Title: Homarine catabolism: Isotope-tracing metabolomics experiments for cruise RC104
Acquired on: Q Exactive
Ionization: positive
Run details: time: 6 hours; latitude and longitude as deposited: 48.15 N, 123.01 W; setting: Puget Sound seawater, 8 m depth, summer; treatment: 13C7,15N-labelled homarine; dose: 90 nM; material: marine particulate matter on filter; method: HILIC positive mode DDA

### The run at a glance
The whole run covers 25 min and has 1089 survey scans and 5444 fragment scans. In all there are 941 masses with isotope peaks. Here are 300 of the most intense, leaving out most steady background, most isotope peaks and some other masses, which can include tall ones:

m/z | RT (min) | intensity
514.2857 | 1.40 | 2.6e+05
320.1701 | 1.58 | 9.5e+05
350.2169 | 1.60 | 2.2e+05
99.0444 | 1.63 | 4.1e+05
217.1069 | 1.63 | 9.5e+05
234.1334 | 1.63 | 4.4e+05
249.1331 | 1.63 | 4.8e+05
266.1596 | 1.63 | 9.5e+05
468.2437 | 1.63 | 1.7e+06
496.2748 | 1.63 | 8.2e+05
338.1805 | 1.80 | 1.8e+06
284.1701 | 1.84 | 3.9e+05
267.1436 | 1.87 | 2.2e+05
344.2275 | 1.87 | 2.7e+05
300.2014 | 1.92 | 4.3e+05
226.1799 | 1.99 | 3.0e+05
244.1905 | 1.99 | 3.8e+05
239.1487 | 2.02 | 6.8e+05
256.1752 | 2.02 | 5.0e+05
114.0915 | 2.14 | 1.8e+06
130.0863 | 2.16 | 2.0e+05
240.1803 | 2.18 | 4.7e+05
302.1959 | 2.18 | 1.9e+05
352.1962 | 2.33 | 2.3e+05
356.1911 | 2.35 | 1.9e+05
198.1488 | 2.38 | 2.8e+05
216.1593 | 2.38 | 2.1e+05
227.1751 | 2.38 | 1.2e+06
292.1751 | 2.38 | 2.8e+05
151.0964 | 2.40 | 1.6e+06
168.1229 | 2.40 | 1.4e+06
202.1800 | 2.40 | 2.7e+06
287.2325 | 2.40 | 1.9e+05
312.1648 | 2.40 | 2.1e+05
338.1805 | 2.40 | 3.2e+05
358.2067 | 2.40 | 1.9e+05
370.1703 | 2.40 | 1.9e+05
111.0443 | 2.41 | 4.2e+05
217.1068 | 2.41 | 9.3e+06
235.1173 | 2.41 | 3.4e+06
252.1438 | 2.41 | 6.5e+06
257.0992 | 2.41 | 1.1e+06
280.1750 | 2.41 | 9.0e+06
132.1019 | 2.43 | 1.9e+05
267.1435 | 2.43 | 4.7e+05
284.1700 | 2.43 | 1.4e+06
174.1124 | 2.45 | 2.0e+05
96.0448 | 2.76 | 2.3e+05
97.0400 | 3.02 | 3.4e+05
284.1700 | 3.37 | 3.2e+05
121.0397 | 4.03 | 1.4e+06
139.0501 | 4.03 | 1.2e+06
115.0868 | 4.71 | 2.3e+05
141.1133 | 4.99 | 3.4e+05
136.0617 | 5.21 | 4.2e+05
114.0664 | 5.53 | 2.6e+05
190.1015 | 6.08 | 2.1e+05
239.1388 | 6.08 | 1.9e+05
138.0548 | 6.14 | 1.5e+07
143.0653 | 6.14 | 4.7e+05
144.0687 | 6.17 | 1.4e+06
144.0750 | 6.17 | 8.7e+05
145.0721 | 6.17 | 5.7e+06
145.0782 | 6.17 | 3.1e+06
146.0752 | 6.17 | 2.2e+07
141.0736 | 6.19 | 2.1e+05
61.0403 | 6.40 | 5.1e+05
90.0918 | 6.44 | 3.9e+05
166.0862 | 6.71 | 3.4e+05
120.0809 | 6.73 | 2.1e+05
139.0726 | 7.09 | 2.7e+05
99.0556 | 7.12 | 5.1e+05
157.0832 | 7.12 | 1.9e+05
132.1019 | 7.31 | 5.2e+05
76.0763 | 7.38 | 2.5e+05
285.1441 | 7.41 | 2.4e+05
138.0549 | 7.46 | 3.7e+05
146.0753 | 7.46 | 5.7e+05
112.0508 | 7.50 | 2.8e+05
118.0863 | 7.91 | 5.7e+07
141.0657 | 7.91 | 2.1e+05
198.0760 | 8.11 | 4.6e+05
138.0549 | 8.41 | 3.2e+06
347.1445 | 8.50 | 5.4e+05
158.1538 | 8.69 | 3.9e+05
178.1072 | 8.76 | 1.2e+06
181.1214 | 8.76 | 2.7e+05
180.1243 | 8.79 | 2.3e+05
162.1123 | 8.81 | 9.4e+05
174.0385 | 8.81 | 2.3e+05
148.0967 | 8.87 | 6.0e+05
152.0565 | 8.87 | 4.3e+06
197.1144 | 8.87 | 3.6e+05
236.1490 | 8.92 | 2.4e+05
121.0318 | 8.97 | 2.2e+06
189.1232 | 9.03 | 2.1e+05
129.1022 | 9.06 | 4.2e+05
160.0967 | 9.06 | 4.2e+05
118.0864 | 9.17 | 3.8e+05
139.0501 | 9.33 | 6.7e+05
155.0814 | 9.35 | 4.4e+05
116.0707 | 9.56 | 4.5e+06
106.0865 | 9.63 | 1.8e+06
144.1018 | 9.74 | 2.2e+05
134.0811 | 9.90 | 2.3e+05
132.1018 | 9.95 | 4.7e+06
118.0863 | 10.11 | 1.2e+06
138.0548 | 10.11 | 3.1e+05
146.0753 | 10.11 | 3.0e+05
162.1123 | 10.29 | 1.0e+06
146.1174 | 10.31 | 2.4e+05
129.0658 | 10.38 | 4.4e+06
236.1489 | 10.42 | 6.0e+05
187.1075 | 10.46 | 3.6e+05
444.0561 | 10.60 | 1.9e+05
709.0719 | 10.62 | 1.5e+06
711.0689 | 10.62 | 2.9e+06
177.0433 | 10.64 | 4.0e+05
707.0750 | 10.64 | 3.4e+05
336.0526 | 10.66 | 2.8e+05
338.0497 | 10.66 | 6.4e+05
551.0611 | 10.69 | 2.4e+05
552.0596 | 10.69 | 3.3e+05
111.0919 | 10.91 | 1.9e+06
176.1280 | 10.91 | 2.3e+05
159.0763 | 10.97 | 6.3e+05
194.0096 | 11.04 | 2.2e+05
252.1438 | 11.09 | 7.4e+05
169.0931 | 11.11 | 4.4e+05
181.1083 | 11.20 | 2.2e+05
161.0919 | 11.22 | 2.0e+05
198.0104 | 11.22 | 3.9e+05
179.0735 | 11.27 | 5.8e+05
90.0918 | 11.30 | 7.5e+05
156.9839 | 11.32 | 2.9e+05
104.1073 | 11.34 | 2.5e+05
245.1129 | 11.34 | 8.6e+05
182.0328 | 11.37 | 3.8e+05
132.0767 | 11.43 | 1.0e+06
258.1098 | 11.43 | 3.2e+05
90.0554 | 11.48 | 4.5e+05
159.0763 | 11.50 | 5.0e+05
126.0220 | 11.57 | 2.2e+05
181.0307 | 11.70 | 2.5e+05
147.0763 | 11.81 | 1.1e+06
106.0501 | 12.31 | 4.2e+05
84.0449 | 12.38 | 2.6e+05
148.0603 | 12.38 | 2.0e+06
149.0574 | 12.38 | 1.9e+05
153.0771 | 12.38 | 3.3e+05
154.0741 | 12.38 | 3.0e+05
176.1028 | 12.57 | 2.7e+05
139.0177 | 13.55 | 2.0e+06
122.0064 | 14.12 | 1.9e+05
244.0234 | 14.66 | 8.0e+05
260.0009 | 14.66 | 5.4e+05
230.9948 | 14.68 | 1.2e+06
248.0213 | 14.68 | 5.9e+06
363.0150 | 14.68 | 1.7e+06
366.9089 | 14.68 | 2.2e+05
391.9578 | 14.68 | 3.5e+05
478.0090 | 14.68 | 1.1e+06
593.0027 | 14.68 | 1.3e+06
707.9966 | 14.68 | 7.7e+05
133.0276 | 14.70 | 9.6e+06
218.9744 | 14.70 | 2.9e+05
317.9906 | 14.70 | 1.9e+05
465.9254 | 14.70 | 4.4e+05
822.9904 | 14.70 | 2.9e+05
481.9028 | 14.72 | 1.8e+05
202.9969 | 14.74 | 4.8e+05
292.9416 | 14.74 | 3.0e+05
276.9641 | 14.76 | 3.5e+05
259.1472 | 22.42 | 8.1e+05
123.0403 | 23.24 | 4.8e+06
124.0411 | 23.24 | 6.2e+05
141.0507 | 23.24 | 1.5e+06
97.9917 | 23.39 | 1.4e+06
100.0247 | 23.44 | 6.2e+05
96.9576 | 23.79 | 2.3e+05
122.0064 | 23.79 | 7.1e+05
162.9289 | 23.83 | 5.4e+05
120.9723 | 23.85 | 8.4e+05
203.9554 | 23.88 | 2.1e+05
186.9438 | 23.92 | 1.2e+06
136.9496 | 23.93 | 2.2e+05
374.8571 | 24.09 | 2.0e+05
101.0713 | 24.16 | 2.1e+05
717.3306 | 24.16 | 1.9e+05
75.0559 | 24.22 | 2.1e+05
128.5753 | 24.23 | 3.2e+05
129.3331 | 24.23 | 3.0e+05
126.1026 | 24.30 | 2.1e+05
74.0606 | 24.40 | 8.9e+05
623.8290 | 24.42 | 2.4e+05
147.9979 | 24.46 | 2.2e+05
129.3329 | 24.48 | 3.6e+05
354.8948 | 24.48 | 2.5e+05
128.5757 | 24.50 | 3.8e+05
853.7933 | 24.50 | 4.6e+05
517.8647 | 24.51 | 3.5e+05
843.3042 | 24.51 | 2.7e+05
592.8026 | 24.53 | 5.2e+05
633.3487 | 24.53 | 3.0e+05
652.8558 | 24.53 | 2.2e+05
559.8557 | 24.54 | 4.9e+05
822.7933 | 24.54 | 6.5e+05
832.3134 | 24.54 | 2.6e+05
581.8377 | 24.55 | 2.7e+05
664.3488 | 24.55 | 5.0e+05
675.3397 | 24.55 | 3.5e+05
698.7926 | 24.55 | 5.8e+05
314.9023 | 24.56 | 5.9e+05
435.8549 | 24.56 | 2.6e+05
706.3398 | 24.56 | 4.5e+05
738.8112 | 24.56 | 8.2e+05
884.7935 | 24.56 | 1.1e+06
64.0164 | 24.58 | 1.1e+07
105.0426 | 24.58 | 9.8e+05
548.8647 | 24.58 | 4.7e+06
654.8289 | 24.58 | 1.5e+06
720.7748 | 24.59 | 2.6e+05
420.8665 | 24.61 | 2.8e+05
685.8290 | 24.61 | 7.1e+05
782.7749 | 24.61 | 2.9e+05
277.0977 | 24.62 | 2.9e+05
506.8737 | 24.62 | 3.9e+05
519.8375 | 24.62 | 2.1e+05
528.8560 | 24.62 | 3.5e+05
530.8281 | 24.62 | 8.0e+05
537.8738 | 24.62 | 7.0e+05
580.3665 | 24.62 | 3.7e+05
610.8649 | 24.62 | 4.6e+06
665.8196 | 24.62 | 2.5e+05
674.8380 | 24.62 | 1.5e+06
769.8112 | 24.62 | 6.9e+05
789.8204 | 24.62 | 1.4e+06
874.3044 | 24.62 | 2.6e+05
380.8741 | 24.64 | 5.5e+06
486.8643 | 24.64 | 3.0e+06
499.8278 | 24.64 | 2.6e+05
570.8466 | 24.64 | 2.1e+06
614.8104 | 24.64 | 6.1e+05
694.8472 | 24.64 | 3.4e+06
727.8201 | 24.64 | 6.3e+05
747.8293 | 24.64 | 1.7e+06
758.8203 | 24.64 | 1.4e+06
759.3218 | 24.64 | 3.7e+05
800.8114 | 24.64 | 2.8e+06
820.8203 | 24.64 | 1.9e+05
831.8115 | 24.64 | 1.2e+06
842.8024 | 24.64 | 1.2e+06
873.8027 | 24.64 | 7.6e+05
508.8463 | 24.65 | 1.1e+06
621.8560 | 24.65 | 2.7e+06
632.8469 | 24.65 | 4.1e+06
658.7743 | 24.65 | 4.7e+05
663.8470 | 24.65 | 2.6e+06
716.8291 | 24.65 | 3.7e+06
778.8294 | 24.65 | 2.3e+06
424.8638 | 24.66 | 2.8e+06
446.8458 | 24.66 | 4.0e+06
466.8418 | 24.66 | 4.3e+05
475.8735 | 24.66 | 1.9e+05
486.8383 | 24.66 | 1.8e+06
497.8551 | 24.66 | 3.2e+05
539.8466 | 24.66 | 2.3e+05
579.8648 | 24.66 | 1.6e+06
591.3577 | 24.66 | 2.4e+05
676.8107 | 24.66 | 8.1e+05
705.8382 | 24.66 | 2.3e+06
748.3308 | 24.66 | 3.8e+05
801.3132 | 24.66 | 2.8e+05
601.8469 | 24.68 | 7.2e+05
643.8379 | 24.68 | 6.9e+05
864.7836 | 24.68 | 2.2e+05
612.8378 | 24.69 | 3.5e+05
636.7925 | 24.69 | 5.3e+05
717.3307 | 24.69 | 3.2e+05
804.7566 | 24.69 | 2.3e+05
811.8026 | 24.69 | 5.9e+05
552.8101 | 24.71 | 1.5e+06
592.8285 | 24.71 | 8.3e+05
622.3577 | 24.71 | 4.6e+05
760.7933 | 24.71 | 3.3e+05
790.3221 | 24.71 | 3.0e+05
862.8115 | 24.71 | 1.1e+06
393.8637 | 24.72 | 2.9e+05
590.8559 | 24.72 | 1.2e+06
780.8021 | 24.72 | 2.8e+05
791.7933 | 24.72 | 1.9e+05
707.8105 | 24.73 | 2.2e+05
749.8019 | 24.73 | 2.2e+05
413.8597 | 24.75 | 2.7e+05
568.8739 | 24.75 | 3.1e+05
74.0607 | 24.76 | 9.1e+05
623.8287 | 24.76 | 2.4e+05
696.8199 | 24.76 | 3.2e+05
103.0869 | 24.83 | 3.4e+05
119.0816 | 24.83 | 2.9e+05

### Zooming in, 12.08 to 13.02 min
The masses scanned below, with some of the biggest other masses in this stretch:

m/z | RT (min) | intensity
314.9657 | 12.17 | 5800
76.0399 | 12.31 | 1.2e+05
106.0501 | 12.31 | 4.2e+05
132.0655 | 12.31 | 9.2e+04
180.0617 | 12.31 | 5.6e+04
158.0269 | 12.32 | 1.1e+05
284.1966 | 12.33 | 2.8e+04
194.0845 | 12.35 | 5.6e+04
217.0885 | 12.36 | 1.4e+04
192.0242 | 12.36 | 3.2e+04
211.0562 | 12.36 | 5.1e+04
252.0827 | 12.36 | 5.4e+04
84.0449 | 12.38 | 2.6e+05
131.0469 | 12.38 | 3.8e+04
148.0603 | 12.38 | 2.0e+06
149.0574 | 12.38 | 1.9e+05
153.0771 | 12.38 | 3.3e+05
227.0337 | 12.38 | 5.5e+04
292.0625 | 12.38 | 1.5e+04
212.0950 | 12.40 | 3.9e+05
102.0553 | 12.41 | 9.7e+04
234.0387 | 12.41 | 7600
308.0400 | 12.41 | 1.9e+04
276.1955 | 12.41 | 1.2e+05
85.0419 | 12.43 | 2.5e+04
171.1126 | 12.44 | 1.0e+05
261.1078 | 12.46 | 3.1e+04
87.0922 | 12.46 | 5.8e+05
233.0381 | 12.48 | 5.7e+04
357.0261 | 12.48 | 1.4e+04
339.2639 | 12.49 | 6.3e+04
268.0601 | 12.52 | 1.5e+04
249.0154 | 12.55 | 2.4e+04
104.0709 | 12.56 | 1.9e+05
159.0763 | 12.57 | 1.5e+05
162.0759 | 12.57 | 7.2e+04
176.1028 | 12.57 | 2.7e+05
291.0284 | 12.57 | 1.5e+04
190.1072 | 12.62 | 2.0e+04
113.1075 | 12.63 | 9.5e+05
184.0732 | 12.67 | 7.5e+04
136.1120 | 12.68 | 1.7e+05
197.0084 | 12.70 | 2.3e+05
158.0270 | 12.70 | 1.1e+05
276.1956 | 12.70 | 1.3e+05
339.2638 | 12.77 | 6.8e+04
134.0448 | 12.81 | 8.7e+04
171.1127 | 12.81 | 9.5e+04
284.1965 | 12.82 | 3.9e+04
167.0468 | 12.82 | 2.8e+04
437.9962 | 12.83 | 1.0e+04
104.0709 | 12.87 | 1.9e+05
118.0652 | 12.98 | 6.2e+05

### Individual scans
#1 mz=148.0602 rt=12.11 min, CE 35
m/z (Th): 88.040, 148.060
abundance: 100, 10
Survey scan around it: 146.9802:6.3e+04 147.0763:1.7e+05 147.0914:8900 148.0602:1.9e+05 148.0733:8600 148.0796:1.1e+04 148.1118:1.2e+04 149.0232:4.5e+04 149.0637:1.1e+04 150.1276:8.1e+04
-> Composition C5H10NO4+; not identified further. Estimated probability 1.00.
Peaks: m/z 88.040 C3H6NO2+ loss of C2H4O2 | m/z 148.060 C5H10NO4+ (precursor)

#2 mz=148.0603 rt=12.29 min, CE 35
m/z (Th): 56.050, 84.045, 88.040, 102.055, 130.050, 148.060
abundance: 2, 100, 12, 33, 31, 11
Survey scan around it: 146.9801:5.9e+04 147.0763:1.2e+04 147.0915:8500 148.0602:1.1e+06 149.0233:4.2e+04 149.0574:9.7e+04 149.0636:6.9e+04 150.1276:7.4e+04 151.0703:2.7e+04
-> [M+H]+, C5H9NO4, NC(CCC(=O)O)C(=O)O, glutamic acid [level 2]. (Organic acids and derivatives / Carboxylic acids and derivatives).
Peaks: m/z 56.050 C3H6N+ loss of C2H4O4 | m/z 84.045 C4H6NO+ loss of CH2O2 + H2O | m/z 102.055 C4H8NO2+ loss of CH2O2 | m/z 130.050 C5H8NO3+ loss of H2O | m/z 148.060 C5H10NO4+ (precursor)

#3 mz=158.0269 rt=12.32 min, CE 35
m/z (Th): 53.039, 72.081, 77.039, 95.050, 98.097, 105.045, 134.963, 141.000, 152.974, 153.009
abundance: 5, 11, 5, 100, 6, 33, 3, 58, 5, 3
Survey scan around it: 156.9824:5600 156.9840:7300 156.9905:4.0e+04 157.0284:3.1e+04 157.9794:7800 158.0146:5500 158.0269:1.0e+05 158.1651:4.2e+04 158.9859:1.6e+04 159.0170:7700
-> Putatively Benzenesulfonamide (C6H7NO2S, [M+H]+): N=S(=O)(O)c1ccccc1.
Peaks: m/z 53.039 C4H5+ loss of C2H3NO2S | m/z 77.039 C6H5+ phenyl | m/z 95.050 C6H7O+ loss of HNOS | m/z 141.000 C6H5O2S+ loss of NH3

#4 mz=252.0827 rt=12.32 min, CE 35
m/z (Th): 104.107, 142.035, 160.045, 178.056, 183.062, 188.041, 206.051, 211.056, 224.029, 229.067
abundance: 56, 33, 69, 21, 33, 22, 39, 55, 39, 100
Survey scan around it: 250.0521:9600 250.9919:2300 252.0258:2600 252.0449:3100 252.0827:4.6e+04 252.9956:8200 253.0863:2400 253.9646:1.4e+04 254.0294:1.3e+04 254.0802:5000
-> No annotation.

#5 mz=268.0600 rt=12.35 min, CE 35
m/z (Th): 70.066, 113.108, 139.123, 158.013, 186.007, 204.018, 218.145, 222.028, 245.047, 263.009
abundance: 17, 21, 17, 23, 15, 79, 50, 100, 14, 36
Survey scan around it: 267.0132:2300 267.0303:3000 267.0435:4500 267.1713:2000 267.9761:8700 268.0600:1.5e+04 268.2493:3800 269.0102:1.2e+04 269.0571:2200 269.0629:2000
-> Fragments with one fitting formula: 113.108 C6H13N2+.

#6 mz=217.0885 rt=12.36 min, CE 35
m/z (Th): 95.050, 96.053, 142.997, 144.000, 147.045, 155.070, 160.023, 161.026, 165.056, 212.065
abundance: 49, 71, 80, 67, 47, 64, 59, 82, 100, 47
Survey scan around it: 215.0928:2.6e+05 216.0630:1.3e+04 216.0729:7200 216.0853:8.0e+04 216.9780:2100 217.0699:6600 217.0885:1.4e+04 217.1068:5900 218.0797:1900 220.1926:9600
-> Precursor loses C4H8 to 161.026. Fragments with one fitting formula: 155.070 C8H11O3+, 95.050 C6H7O+. The spectrum may be mixed.

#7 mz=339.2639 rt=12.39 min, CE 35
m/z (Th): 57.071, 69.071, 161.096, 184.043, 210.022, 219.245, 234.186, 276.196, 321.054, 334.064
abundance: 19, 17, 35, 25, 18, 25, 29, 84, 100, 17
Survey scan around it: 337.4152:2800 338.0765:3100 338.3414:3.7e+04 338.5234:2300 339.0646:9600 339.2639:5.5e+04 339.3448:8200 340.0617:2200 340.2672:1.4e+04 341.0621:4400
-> Not annotated.

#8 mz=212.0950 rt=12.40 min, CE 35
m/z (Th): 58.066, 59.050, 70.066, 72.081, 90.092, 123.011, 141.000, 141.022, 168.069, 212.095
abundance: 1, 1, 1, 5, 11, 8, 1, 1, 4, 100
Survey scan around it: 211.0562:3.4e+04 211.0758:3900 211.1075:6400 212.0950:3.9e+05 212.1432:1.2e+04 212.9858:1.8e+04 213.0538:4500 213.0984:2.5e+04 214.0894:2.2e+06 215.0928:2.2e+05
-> Composition C7H18NO4S+; not identified further. Estimated probability 1.00.
Peaks: m/z 58.066 C3H8N+ loss of C4H10O4S | m/z 59.050 C3H7O+ loss of C4H11NO3S | m/z 70.066 C4H8N+ | m/z 72.081 C4H10N+ loss of C3H8O4S | m/z 90.092 C4H12NO+ loss of C3H6O3S | m/z 123.011 C3H7O3S+ loss of C4H11NO | m/z 141.022 C3H9O4S+ loss of C4H9N | m/z 168.069 C5H14NO3S+ loss of C2H4O | m/z 212.095 C7H18NO4S+ (precursor)

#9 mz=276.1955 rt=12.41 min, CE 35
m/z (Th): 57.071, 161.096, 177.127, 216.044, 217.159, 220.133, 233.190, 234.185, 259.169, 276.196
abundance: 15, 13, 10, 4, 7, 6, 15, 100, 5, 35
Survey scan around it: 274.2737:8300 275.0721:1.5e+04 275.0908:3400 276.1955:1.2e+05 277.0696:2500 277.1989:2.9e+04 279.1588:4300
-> Composition C17H26NO2+; not identified further. Estimated probability 0.93.
Chance of each structure for C17H25NO2 [M+H]+: CC(C)(C)c1cc(C2CC(=O)N2)cc(C(C)(C)C)c1O (in silico): 10% | 3-(3,5-ditert-butyl-2-hydroxyphenyl)prop-2-enamide, CC(C)(C)c1cc(C=CC(N)=O)c(O)c(C(C)(C)C)c1: 3% | not listed: 87%
Peaks: m/z 57.071 C4H9+ | m/z 161.096 C11H13O+ loss of C6H13NO | m/z 177.127 C12H17O+ loss of C5H9NO | m/z 217.159 C15H21O+ loss of C2H5NO | m/z 220.133 C13H18NO2+ loss of C4H8 | m/z 233.190 C16H25O+ loss of HNCO | m/z 234.185 C15H24NO+ loss of C2H2O | m/z 259.169 C17H23O2+ loss of NH3 | m/z 276.196 C17H26NO2+ (precursor)

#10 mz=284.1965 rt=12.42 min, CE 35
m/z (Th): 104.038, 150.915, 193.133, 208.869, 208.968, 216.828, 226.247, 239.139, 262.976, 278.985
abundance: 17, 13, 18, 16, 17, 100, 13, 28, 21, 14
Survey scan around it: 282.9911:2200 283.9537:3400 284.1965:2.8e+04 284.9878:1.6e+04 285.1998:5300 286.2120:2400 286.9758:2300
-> Reads as inorganic or metal-containing ion. A better scan would help confirm this. Estimated probability 0.78.

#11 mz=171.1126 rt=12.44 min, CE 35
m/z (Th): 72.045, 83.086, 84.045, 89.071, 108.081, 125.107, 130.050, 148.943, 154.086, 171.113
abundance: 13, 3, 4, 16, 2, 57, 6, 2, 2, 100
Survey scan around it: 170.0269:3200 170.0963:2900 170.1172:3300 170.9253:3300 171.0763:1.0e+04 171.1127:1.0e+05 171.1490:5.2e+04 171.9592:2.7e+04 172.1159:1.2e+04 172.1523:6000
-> Ion C8H15N2O2+, likely [M+H]+ of C8H14N2O2; structure open. Estimated probability 0.84. Class: Carboxylic acids and derivatives.
Peaks: m/z 72.045 C3H6NO+ loss of C5H9NO | m/z 83.086 C6H11+ loss of C2H4N2O2 | m/z 84.045 C4H6NO+ loss of C4H9NO | m/z 89.071 C3H9N2O+ loss of C5H6O | m/z 125.107 C7H13N2+ loss of CH2O2 | m/z 154.086 C8H12NO2+ loss of NH3 | m/z 171.113 C8H15N2O2+ (precursor)

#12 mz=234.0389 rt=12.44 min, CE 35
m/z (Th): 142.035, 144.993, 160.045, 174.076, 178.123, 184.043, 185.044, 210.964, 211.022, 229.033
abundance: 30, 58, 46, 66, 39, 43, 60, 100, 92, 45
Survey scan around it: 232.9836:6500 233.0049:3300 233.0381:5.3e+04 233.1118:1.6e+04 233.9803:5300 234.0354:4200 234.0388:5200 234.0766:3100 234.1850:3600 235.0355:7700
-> Not annotated. The spectrum may be mixed.

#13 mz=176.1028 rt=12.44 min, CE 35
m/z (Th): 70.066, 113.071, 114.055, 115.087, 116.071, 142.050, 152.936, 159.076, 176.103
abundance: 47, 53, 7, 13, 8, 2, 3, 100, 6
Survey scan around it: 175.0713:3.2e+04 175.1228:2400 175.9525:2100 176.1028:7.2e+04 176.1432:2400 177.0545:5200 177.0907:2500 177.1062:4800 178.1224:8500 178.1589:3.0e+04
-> Level 2: Citrulline | C6H13N3O3 | [M+H]+ | NC(=O)NCCCC(N)C(=O)O. Class: Carboxylic acids and derivatives.
Peaks: m/z 70.066 C4H8N+ loss of C2H6N2O3 | m/z 113.071 C5H9N2O+ loss of CH5NO2 | m/z 114.055 C5H8NO2+ loss of CH6N2O | m/z 115.087 C5H11N2O+ loss of CH3NO2 | m/z 116.071 C5H10NO2+ from *CCCC(N)C(=O)O | m/z 159.076 C6H11N2O3+ loss of NH3 | m/z 176.103 C6H14N3O3+ (precursor)

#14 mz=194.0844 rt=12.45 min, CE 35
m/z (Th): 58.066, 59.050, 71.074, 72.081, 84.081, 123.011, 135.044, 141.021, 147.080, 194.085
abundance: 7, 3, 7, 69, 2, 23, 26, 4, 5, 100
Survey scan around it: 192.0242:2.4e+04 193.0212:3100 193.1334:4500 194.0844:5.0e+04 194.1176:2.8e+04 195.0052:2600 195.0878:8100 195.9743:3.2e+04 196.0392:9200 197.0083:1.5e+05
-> Ion formula probably C7H16NO3S+. Estimated probability 0.77.
Peaks: m/z 58.066 C3H8N+ loss of C4H8O3S | m/z 72.081 C4H10N+ loss of C3H6O3S | m/z 123.011 C3H7O3S+ loss of C4H9N | m/z 194.085 C7H16NO3S+ (precursor)

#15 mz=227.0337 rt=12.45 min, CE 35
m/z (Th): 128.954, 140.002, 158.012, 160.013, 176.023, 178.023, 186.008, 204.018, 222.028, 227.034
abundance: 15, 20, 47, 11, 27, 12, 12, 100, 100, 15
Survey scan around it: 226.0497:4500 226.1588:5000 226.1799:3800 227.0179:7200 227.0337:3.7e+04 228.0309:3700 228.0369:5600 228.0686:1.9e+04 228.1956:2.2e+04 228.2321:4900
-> Reads as metal adduct ion. Estimated probability 0.84.

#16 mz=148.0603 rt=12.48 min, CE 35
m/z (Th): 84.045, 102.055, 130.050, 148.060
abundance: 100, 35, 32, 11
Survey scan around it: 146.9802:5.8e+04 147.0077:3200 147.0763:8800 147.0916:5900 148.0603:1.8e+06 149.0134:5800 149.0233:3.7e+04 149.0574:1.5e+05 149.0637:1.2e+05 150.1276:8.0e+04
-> Neutral formula C5H9NO4 ([M+H]+); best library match glutamic acid, SMILES NC(CCC(=O)O)C(=O)O. Compound class: Organic acids and derivatives > Carboxylic acids and derivatives.
Peaks: m/z 84.045 C4H6NO+ loss of CH2O2 + H2O | m/z 102.055 C4H8NO2+ loss of CH2O2 | m/z 130.050 C5H8NO3+ loss of H2O | m/z 148.060 C5H10NO4+ (precursor)

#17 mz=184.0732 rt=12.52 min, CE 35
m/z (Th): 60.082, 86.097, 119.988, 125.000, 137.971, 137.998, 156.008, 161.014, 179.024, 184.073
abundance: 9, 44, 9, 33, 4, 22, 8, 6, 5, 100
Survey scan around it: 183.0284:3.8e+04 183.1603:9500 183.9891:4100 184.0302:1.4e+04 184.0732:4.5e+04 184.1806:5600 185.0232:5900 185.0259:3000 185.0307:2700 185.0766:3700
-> [M]+ of C5H15NO4P: Phosphocholine, C[N+](C)(C)CCOP(=O)([O-])O. Estimated probability 0.95.
Chance of each structure for C5H14NO4P [M]+: Phosphocholine, C[N+](C)(C)CCOP(=O)([O-])O: 95% | not listed: 5%
Peaks: m/z 60.082 C3H10N+ protonated trimethylamine | m/z 86.097 C5H12N+ loss of H3PO4 | m/z 125.000 C2H6O4P+ loss of C3H9N | m/z 184.073 C5H15NO4P+ (precursor)

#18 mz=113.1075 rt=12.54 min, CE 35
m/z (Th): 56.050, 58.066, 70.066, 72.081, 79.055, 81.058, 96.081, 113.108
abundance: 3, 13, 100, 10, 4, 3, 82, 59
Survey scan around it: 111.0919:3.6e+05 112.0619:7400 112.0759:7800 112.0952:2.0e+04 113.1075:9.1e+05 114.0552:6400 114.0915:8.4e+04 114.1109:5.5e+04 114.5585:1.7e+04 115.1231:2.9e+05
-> Ion C6H13N2+, likely [M+H]+ of C6H12N2; structure open. Estimated probability 0.96.
Peaks: m/z 58.066 C3H8N+ loss of C3H5N | m/z 70.066 C4H8N+ loss of C2H5N | m/z 72.081 C4H10N+ loss of C2H3N | m/z 96.081 C6H10N+ loss of NH3 | m/z 113.108 C6H13N2+ (precursor)

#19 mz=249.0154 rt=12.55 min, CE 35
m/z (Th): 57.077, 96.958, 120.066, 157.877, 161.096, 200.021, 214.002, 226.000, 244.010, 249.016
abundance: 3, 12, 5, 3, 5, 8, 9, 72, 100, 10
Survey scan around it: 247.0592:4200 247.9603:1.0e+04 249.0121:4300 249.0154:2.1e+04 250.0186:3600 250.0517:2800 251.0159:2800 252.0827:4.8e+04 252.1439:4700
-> Unassigned.

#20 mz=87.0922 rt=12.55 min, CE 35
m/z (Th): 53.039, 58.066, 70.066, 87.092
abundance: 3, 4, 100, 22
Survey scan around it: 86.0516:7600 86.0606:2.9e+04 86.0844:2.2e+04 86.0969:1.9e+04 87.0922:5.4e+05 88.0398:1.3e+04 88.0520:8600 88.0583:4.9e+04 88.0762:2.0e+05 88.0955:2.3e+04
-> Ion C4H11N2+, likely [M+H]+ of C4H10N2; structure open. Estimated probability 0.87.
Peaks: m/z 70.066 C4H8N+ loss of NH3 | m/z 87.092 C4H11N2+ (precursor)

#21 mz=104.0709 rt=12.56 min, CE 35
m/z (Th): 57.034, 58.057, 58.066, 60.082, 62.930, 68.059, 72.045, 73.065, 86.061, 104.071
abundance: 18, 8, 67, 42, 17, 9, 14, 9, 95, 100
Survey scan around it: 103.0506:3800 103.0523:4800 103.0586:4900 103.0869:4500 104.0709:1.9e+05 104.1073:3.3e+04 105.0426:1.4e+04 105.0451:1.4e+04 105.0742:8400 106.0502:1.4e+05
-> Tentatively 3-aminoisobutanoic acid, CC(CN)C(=O)O (C4H9NO2, [M+H]+). Estimated probability 0.69. Class: Carboxylic acids and derivatives.
Chance of each structure for C4H9NO2 [M+H]+: 3-aminoisobutanoic acid, CC(CN)C(=O)O: 69% | not listed: 31%
Peaks: m/z 57.034 C3H5O+ loss of CH5NO | m/z 58.066 C3H8N+ loss of CH2O2 | m/z 60.082 C3H10N+ loss of CO2 | m/z 72.045 C3H6NO+ loss of CH4O | m/z 86.061 C4H8NO+ loss of H2O | m/z 104.071 C4H10NO2+ (precursor)

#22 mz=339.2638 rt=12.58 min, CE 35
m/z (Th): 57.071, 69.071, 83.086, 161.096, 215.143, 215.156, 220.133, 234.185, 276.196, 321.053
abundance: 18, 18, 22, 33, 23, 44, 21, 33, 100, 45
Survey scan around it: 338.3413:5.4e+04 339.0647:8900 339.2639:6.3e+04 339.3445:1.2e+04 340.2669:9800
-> Fragments with one fitting formula: 83.086 C6H11+.

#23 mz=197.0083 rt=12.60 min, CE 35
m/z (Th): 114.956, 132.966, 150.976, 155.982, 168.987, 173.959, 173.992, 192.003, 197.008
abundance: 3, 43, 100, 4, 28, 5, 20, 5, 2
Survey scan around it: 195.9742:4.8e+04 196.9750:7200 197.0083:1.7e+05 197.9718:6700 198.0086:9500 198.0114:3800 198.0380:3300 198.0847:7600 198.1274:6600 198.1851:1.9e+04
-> Reads as inorganic or metal-containing ion. Estimated probability 0.80.

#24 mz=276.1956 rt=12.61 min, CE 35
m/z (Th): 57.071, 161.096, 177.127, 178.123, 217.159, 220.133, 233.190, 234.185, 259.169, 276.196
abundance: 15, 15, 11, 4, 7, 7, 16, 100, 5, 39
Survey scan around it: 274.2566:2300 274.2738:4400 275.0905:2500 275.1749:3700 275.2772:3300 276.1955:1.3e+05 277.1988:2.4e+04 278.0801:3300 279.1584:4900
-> Composition C17H26NO2+; not identified further. Estimated probability 0.93.
Chance of each structure for C17H25NO2 [M+H]+: CC(C)(C)c1cc(C2CC(=O)N2)cc(C(C)(C)C)c1O (in silico): 10% | 3-(3,5-ditert-butyl-2-hydroxyphenyl)prop-2-enamide, CC(C)(C)c1cc(C=CC(N)=O)c(O)c(C(C)(C)C)c1: 3% | not listed: 87%
Peaks: m/z 57.071 C4H9+ | m/z 161.096 C11H13O+ loss of C6H13NO | m/z 177.127 C12H17O+ loss of C5H9NO | m/z 178.123 C11H16NO+ loss of C6H10O | m/z 217.159 C15H21O+ loss of C2H5NO | m/z 220.133 C13H18NO2+ loss of C4H8 | m/z 233.190 C16H25O+ loss of HNCO | m/z 234.185 C15H24NO+ loss of C2H2O | m/z 259.169 C17H23O2+ loss of NH3 | m/z 276.196 C17H26NO2+ (precursor)

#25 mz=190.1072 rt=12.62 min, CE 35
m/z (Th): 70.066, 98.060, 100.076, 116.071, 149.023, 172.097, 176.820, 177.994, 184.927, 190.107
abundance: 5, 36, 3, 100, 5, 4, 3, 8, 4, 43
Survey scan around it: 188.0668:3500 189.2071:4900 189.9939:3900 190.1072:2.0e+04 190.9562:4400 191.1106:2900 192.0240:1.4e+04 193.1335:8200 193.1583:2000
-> Composition C8H16NO4+; not identified further. Estimated probability 1.00. Class: Carboxylic acids and derivatives.
Peaks: m/z 70.066 C4H8N+ loss of C4H8O4 | m/z 98.060 C5H8NO+ loss of C3H8O3 | m/z 116.071 C5H10NO2+ loss of C3H6O2 | m/z 190.107 C8H16NO4+ (precursor)

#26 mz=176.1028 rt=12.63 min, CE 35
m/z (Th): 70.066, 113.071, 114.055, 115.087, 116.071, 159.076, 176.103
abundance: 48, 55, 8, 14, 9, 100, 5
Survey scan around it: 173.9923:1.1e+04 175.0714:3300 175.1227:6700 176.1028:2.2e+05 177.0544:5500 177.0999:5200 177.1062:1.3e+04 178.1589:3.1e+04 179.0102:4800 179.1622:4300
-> C6H13N3O3, seen as [M+H]+. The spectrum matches Citrulline, C(N)(CCCNC(N)=O)C(=O)O (MSI level 2).
Peaks: m/z 70.066 C4H8N+ loss of C2H6N2O3 | m/z 113.071 C5H9N2O+ loss of CH5NO2 | m/z 114.055 C5H8NO2+ loss of CH6N2O | m/z 115.087 C5H11N2O+ loss of CH3NO2 | m/z 116.071 C5H10NO2+ from *CCCC(N)C(=O)O | m/z 159.076 C6H11N2O3+ loss of NH3 | m/z 176.103 C6H14N3O3+ (precursor)

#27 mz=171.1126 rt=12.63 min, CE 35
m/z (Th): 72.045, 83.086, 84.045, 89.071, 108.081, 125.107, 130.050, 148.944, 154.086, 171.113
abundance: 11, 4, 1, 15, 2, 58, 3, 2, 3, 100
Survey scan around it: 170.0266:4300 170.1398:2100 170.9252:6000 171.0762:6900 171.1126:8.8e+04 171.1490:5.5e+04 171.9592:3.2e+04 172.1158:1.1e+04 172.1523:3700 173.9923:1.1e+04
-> Composition C8H15N2O2+; not identified further. Estimated probability 0.99.
Peaks: m/z 72.045 C3H6NO+ loss of C5H9NO | m/z 83.086 C6H11+ loss of C2H4N2O2 | m/z 89.071 C3H9N2O+ loss of C5H6O | m/z 125.107 C7H13N2+ loss of CH2O2 | m/z 154.086 C8H12NO2+ loss of NH3 | m/z 171.113 C8H15N2O2+ (precursor)

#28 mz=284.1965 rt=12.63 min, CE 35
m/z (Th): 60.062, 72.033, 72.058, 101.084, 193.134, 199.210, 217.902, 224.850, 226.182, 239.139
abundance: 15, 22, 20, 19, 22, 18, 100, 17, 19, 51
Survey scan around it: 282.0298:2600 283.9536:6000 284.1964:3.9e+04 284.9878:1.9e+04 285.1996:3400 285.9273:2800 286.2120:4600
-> Reads as inorganic or metal-containing ion. A better scan would help confirm this. Estimated probability 0.78.

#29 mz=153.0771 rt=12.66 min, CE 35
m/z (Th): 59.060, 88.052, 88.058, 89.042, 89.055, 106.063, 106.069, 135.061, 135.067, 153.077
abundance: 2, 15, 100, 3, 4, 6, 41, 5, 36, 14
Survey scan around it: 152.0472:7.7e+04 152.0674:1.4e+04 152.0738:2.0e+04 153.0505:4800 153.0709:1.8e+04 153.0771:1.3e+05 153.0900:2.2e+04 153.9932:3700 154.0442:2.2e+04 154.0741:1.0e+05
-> Precursor loses H2O to 135.067. Fragments with one fitting formula: 135.067 C6H7N4+.

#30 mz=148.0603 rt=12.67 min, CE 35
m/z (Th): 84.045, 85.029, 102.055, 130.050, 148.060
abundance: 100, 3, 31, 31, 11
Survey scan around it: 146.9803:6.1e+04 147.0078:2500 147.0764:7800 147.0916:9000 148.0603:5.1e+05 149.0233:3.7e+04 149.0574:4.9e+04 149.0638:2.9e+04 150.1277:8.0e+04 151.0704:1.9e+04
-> glutamic acid, C5H9NO4, [M+H]+, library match (level 2). SMILES NC(CCC(=O)O)C(=O)O. Class: Organic acids and derivatives > Carboxylic acids and derivatives.
Peaks: m/z 84.045 C4H6NO+ loss of CH2O2 + H2O | m/z 85.029 C4H5O2+ loss of CH5NO2 | m/z 102.055 C4H8NO2+ loss of CH2O2 | m/z 130.050 C5H8NO3+ loss of H2O | m/z 148.060 C5H10NO4+ (precursor)

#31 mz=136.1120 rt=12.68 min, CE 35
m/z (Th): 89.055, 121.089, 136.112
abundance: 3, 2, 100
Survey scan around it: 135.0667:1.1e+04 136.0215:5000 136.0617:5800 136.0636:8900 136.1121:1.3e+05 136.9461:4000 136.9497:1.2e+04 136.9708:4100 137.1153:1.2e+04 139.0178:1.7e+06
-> Ion formula probably C9H14N+.

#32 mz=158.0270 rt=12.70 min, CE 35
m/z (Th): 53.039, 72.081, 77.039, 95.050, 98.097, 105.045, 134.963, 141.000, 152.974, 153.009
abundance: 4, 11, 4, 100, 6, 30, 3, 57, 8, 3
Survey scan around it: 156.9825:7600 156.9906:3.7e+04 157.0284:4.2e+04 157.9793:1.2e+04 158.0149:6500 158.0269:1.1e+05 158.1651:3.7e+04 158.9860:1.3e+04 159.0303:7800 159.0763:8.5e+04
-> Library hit: Benzenesulfonamide; C6H7NO2S; [M+H]+; N=S(=O)(O)c1ccccc1.
Peaks: m/z 53.039 C4H5+ loss of C2H3NO2S | m/z 77.039 C6H5+ phenyl | m/z 95.050 C6H7O+ loss of HNOS | m/z 141.000 C6H5O2S+ loss of NH3

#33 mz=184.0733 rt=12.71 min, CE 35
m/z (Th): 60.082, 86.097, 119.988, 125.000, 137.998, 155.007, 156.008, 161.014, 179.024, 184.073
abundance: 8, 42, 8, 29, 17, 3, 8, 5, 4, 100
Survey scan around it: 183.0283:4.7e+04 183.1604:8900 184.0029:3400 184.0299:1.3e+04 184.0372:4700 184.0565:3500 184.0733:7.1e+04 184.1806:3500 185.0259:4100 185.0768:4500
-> [M]+ of C5H15NO4P: Phosphocholine, C[N+](C)(C)CCOP(=O)([O-])O. Estimated probability 0.96.
Chance of each structure for C5H14NO4P [M]+: Phosphocholine, C[N+](C)(C)CCOP(=O)([O-])O: 96% | not listed: 4%
Peaks: m/z 60.082 C3H10N+ protonated trimethylamine | m/z 86.097 C5H12N+ loss of H3PO4 | m/z 125.000 C2H6O4P+ loss of C3H9N | m/z 184.073 C5H15NO4P+ (precursor)

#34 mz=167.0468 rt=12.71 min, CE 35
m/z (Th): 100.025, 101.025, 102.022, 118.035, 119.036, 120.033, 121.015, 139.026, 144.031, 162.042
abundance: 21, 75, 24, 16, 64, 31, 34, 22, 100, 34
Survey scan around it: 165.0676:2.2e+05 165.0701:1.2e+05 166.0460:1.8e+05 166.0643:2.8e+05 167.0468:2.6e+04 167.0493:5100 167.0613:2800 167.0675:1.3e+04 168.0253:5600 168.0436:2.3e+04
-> Ion formula probably C5H12O4P+. Another ion of the same compound would help confirm this. Some main peaks are unassigned, so the spectrum may be mixed.

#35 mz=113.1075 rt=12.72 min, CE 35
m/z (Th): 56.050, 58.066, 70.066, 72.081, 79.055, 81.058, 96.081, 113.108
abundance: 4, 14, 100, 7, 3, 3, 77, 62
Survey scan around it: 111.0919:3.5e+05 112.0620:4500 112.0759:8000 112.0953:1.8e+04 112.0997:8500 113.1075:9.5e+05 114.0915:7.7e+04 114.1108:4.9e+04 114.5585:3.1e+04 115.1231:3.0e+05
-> Ion C6H13N2+, likely [M+H]+ of C6H12N2; structure open. Estimated probability 0.96.
Peaks: m/z 58.066 C3H8N+ loss of C3H5N | m/z 70.066 C4H8N+ loss of C2H5N | m/z 72.081 C4H10N+ loss of C2H3N | m/z 96.081 C6H10N+ loss of NH3 | m/z 113.108 C6H13N2+ (precursor)

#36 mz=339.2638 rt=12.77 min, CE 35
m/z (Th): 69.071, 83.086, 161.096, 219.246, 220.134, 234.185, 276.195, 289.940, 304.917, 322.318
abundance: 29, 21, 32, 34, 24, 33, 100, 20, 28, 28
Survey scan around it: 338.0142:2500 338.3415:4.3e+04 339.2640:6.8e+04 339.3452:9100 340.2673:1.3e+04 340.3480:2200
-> Fragments with one fitting formula: 83.086 C6H11+, 69.071 C5H9+.

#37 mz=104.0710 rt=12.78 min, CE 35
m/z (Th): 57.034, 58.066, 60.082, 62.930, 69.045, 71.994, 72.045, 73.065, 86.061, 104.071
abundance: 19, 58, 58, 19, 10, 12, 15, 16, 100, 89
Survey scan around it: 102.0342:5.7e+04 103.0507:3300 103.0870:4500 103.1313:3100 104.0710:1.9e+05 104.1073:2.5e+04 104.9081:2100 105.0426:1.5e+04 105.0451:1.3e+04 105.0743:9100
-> Likely 3-aminoisobutanoic acid, CC(CN)C(=O)O (C4H9NO2, [M+H]+). Estimated probability 0.70. Class: Carboxylic acids and derivatives.
Chance of each structure for C4H9NO2 [M+H]+: 3-aminoisobutanoic acid, CC(CN)C(=O)O: 70% | not listed: 30%
Peaks: m/z 57.034 C3H5O+ loss of CH5NO | m/z 58.066 C3H8N+ loss of CH2O2 | m/z 60.082 C3H10N+ loss of CO2 | m/z 72.045 C3H6NO+ loss of CH4O | m/z 86.061 C4H8NO+ loss of H2O | m/z 104.071 C4H10NO2+ (precursor)

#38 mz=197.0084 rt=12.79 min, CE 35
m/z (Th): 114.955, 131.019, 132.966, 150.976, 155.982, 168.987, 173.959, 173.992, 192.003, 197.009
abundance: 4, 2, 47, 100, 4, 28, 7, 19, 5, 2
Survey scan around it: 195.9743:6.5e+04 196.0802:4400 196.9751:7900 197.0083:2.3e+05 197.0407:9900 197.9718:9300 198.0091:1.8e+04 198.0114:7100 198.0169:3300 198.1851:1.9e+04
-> Reads as inorganic or metal-containing ion. Estimated probability 0.80.

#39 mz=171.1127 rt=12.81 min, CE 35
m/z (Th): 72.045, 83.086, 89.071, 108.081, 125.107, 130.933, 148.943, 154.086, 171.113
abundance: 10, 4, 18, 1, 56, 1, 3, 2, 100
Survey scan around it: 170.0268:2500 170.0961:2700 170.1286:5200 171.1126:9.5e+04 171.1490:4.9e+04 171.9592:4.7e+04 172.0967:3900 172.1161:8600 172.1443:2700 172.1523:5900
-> Ion C8H15N2O2+, likely [M+H]+ of C8H14N2O2; structure open. Estimated probability 0.84. Class: Carboxylic acids and derivatives.
Peaks: m/z 72.045 C3H6NO+ loss of C5H9NO | m/z 83.086 C6H11+ loss of C2H4N2O2 | m/z 89.071 C3H9N2O+ loss of C5H6O | m/z 125.107 C7H13N2+ loss of CH2O2 | m/z 171.113 C8H15N2O2+ (precursor)

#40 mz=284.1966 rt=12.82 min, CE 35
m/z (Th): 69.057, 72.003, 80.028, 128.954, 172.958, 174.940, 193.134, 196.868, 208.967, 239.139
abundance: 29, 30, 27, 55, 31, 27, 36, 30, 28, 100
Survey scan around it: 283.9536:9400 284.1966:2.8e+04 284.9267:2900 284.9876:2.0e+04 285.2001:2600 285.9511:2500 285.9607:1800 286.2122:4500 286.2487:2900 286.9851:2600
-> Reads as inorganic or metal-containing ion. A better scan would help confirm this. Estimated probability 0.78.

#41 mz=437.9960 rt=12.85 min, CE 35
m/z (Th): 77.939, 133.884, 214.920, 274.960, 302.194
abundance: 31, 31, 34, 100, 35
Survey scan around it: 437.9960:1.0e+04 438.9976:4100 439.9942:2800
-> Reads as inorganic or metal-containing ion. Estimated probability 0.65.

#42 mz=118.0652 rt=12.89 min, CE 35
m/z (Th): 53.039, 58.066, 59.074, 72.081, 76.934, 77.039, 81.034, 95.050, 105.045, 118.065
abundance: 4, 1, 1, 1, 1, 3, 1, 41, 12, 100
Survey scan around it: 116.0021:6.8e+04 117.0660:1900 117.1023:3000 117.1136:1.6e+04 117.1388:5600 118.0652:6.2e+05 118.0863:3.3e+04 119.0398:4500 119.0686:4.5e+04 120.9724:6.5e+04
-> Ion formula probably C8H8N+.

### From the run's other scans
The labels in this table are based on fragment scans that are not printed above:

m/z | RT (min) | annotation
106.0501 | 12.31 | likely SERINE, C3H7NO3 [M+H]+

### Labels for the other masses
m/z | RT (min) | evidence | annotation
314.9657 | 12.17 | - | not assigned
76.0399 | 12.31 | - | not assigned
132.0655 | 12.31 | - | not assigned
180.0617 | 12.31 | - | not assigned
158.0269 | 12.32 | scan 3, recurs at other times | putatively Benzenesulfonamide, C6H7NO2S [M+H]+ (perhaps background, or a peak's tail)
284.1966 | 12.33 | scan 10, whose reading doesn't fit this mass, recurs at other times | not assigned (perhaps background, or a peak's tail)
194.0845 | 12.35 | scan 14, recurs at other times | tentatively C7H16NO3S+ (perhaps background, or a peak's tail)
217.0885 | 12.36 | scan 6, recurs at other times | not assigned (perhaps background, or a peak's tail)
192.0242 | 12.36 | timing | probably [M+2Na-H]+ of the molecule that gives 148.0603 (putatively glutamic acid)
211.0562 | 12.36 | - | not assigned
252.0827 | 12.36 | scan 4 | not assigned
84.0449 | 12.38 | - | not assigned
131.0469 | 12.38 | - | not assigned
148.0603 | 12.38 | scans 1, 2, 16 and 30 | putatively glutamic acid, C5H9NO4 [M+H]+
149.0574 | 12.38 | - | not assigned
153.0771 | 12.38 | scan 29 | not assigned
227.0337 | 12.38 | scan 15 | probably a metal adduct ion
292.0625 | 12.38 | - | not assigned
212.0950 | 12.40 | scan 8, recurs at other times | C7H18NO4S+ (perhaps background, or a peak's tail)
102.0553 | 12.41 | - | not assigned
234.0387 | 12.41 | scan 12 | not assigned
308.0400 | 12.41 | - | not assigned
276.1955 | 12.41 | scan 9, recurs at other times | C17H26NO2+ (perhaps background, or a peak's tail)
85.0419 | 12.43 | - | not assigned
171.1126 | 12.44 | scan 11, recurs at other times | probably C8H14N2O2 [M+H]+ (perhaps background, or a peak's tail)
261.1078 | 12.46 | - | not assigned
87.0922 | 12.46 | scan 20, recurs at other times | probably C4H10N2 [M+H]+ (perhaps background, or a peak's tail)
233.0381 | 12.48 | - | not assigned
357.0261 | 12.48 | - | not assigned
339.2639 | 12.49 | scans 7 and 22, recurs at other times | not assigned (perhaps background, or a peak's tail)
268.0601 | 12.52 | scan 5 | not assigned
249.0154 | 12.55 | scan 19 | not assigned
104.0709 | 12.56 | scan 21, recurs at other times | tentatively 3-aminoisobutanoic acid, C4H9NO2 [M+H]+ (perhaps background, or a peak's tail)
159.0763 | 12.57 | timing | probably [M+H-NH3]+ of the molecule that gives 176.1028 (putatively Citrulline)
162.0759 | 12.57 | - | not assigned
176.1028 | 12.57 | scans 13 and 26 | putatively Citrulline, C6H13N3O3 [M+H]+
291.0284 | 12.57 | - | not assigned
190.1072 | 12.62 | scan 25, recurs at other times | C8H16NO4+ (perhaps background, or a peak's tail)
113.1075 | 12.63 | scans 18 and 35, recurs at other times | probably C6H12N2 [M+H]+ (perhaps background, or a peak's tail)
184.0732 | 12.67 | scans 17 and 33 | Phosphocholine, C5H15NO4P [M]+
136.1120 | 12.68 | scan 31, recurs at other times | tentatively C9H14N+ (perhaps background, or a peak's tail)
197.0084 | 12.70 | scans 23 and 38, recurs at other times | probably an inorganic or metal-containing ion (perhaps background, or a peak's tail)
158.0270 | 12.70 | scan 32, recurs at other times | putatively Benzenesulfonamide, C6H7NO2S [M+H]+ (perhaps background, or a peak's tail)
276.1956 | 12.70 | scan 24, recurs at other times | C17H26NO2+ (perhaps background, or a peak's tail)
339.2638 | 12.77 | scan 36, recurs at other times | not assigned (perhaps background, or a peak's tail)
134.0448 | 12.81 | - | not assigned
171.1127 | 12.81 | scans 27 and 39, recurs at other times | probably C8H14N2O2 [M+H]+ (perhaps background, or a peak's tail)
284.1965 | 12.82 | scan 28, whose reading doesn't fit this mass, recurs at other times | not assigned (perhaps background, or a peak's tail)
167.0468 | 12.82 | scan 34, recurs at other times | tentatively C5H12O4P+ (the spectrum may be mixed) (perhaps background, or a peak's tail)
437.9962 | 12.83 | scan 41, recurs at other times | probably an inorganic or metal-containing ion (perhaps background, or a peak's tail)
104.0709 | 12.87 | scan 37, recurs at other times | likely 3-aminoisobutanoic acid, C4H9NO2 [M+H]+ (perhaps background, or a peak's tail)
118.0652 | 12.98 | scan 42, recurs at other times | tentatively C8H8N+ (perhaps background, or a peak's tail)

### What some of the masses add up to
- At 12.38 min, 2 masses probably come from one molecule, putatively glutamic acid (C5H9NO4): 148.0603 [M+H]+ and 192.0242 [M+2Na-H]+.
- At 12.57 min, 2 masses probably come from one molecule, putatively Citrulline (C6H13N3O3): 176.1028 [M+H]+ and 159.0763 [M+H-NH3]+.